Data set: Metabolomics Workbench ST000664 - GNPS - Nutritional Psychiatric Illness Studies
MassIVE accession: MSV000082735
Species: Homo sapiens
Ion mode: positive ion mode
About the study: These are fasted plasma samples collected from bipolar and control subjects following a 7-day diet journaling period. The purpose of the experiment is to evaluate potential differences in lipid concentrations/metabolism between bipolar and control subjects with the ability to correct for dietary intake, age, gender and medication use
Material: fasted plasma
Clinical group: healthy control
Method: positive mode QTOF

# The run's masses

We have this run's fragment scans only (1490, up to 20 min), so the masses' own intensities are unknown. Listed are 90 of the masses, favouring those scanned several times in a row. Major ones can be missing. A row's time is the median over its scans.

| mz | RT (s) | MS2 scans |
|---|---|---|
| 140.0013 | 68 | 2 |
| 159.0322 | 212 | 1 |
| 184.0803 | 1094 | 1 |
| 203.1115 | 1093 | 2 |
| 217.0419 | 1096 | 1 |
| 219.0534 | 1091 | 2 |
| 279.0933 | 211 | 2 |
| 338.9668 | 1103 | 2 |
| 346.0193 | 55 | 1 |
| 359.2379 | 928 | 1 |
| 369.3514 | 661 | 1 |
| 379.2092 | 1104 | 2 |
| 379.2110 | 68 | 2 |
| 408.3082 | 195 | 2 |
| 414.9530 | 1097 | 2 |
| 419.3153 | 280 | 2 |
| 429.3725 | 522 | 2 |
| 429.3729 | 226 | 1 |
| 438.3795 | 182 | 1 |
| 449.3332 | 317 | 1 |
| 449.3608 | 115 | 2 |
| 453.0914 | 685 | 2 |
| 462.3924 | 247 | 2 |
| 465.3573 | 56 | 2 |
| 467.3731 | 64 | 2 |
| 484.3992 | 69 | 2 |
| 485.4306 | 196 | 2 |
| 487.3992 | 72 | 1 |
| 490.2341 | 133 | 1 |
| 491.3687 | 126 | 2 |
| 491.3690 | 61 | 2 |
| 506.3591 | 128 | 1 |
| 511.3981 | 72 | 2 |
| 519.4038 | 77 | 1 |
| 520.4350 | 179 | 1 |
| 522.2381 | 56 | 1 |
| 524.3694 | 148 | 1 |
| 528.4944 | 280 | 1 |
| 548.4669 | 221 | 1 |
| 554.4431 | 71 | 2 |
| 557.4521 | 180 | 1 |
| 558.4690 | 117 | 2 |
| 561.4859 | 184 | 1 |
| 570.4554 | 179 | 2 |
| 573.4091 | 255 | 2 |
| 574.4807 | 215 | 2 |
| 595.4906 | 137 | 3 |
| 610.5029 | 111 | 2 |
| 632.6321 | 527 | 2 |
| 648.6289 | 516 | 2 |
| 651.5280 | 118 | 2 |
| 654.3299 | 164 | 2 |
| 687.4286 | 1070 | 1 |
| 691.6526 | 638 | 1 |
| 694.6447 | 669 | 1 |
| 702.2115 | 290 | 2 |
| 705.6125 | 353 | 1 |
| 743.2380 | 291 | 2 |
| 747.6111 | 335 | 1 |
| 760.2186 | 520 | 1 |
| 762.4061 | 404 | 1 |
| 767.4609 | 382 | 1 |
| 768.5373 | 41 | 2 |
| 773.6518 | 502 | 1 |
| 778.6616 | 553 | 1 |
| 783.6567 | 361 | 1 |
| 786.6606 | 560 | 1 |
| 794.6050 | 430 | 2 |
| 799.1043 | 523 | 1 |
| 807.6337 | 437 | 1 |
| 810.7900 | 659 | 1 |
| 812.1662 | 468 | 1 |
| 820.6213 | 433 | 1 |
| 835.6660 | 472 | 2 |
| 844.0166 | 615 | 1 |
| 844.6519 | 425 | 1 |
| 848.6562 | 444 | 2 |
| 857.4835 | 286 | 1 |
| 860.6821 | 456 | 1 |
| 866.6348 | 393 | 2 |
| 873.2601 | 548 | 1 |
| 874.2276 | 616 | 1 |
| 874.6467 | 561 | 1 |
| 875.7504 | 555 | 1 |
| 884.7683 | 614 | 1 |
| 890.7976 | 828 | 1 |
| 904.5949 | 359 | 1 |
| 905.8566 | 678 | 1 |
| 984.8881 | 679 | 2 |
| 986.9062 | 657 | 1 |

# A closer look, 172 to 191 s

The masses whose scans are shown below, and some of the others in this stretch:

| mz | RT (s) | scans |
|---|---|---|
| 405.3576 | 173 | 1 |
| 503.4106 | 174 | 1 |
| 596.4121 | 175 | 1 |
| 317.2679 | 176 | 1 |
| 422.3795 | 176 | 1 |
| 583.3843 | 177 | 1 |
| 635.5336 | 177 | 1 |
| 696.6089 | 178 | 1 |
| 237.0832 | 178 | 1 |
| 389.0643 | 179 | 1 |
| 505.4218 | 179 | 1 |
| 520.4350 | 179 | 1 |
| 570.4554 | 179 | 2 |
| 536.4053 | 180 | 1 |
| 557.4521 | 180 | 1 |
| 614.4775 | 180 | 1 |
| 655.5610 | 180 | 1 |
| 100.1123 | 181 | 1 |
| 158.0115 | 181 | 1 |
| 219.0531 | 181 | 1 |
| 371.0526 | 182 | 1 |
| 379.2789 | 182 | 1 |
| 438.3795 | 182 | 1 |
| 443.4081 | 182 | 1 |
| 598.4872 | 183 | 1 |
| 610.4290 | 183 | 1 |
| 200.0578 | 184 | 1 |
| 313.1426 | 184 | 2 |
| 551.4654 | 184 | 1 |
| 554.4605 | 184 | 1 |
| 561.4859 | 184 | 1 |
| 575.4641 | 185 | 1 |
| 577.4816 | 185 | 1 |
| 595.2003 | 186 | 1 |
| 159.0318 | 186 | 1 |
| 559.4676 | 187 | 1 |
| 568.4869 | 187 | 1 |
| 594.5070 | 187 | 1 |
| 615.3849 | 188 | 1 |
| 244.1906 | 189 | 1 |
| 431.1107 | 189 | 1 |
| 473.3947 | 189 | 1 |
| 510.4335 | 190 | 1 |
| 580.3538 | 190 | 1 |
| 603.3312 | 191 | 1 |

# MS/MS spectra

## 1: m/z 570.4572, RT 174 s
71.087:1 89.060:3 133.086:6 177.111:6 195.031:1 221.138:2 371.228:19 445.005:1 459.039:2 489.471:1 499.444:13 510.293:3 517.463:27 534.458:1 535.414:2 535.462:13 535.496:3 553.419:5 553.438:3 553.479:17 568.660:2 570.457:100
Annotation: Ion formula probably C29H64NO9+. The call may need more than this one scan.

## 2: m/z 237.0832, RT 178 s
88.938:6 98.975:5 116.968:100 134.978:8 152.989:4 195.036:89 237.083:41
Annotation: Reads as inorganic or metal-containing ion. Estimated probability 0.93.

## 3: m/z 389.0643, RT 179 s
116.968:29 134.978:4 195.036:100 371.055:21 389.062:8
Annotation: Possibly a dimer of the ion at 195.036. Losses from the precursor: H2O to 371.055.

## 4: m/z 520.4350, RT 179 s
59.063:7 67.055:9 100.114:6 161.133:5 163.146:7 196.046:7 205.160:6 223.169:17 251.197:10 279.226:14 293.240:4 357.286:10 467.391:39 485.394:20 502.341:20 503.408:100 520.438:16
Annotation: Candidate ion formulas, none certain: C32H58NO4+, score 0.87. If C32H58NO4+: assigned ions: 503.408 C32H55O4+, 467.391 C32H51O2+, 223.169 C14H23O2+, 205.160 C14H21O+, 161.133 C12H17+, 67.055 C5H7+.

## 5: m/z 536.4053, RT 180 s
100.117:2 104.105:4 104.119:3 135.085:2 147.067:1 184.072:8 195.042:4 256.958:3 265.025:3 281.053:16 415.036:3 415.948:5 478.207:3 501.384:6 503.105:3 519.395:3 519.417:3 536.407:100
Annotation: Ion formula probably C28H59NO6P+.

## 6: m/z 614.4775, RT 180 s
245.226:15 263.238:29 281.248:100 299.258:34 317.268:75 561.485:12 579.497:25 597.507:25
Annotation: Candidate ion formulas, none certain: C38H64NO5+, score 0.41.

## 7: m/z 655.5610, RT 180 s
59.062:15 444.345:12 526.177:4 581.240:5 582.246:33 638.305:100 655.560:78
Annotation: Ion formula probably C38H75N2O6+. This ion alone may not settle the call. Some main peaks are unassigned, so the spectrum may be mixed.

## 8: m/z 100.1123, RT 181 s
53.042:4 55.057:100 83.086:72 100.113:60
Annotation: The ion is C6H14N+.

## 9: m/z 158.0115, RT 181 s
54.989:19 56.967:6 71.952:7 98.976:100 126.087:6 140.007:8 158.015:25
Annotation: Reads as inorganic or metal-containing ion. Estimated probability 0.80.

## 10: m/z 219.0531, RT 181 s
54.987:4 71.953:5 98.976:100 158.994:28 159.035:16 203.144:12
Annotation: Reads as metal adduct ion. Estimated probability 0.60.

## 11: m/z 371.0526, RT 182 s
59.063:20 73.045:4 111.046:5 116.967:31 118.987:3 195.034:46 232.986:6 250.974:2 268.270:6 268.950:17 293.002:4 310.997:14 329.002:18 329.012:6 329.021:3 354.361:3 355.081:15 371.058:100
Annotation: Ion formula probably C22H11O6+. May be an in-source fragment. Some main peaks are unassigned, so the spectrum may be mixed.

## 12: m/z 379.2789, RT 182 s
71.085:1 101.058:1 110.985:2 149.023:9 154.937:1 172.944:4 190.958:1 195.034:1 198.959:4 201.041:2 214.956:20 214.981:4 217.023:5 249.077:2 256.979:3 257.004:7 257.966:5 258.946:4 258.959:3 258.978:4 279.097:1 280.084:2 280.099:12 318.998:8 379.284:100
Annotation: Ion formula probably C21H40NaO4+. This ion alone may not settle the call.

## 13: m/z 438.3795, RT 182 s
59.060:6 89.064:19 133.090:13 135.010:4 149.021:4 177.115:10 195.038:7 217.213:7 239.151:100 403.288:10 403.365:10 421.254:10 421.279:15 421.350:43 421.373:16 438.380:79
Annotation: The ion is C23H52NO6+. A better scan would help confirm this.

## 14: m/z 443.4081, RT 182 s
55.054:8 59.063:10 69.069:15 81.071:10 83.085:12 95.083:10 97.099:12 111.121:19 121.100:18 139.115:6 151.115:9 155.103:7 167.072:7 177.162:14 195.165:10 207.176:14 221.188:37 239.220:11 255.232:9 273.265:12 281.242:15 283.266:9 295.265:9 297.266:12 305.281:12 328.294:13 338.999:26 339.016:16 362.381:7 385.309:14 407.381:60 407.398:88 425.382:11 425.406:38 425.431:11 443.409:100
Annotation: The ion is C27H55O4+. A better scan would help confirm this.

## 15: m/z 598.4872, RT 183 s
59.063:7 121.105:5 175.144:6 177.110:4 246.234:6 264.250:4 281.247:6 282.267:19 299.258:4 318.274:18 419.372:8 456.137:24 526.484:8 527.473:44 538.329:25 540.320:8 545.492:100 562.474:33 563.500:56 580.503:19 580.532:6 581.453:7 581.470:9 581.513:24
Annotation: Ion formula probably C31H68NO9+. The call may need more than this one scan.

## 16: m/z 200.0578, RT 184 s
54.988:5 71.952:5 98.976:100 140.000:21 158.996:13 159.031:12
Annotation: Reads as calcium adduct ion (CaC7H14NO3+). Estimated probability 0.58.

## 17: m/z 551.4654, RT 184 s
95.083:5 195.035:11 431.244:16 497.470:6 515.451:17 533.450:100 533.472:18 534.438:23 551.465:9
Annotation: Ion formula probably C34H63O5+. A better scan would help confirm this.

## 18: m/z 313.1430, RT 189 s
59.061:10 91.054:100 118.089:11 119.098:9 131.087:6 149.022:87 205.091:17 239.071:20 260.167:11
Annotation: The ion is C19H21O4+. A better scan would help confirm this.

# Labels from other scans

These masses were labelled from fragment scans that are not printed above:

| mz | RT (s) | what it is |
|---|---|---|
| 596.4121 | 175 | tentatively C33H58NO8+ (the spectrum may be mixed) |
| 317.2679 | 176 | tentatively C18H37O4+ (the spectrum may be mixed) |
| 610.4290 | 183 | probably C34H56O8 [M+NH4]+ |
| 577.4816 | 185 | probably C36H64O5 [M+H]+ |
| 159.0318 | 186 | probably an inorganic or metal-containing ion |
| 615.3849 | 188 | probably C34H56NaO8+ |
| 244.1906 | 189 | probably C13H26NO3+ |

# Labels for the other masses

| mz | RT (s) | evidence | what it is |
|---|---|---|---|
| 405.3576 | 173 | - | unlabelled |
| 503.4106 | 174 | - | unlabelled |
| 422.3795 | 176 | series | likely a PEG-type polymer or detergent, one of a series with steps of C2H4O |
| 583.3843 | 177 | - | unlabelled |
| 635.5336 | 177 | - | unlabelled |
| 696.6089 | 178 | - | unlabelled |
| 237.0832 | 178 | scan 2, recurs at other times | probably an inorganic or metal-containing ion (perhaps background, or a peak's tail) |
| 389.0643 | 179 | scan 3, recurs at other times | unlabelled (perhaps background, or a peak's tail) |
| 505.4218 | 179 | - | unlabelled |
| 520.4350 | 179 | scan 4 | unlabelled |
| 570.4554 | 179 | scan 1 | tentatively C29H64NO9+ |
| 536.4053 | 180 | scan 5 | tentatively C28H59NO6P+ |
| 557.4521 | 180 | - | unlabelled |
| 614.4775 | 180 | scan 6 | unlabelled |
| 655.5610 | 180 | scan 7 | tentatively C38H75N2O6+ (the spectrum may be mixed) |
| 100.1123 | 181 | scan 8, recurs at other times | probably C6H14N+ (perhaps background, or a peak's tail) |
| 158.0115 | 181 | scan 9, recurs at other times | probably an inorganic or metal-containing ion (perhaps background, or a peak's tail) |
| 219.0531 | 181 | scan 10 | probably a metal adduct ion |
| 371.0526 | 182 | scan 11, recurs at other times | tentatively C22H11O6+ (the spectrum may be mixed) (perhaps background, or a peak's tail) |
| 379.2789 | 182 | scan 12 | tentatively C21H40NaO4+ |
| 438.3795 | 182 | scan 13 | probably C23H52NO6+ |
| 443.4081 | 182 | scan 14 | probably C27H55O4+ |
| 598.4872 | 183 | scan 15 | tentatively C31H68NO9+, in a PEG-type series, so probably a contaminant |
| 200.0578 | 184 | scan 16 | probably a calcium adduct ion |
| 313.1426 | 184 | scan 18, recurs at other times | probably C19H21O4+ (perhaps background, or a peak's tail) |
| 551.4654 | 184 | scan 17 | tentatively C34H63O5+ |
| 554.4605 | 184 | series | likely a PEG-type polymer or detergent, one of a series with steps of C2H4O |
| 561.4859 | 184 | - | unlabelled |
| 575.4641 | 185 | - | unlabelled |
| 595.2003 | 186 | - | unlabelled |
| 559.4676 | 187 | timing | probably [M+H-H2O]+ of the molecule that gives 577.4816 (C36H64O5) |
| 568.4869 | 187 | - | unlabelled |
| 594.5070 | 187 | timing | probably [M+NH4]+ of the molecule that gives 577.4816 (C36H64O5) |
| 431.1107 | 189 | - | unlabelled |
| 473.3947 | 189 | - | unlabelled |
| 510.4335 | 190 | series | likely a PEG-type polymer or detergent, one of a series with steps of C2H4O |
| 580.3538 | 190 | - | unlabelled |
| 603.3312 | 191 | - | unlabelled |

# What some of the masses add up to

- At 185 s, 3 masses probably come from one molecule, C36H64O5: 577.4816 [M+H]+, 594.5070 [M+NH4]+ and 559.4676 [M+H-H2O]+.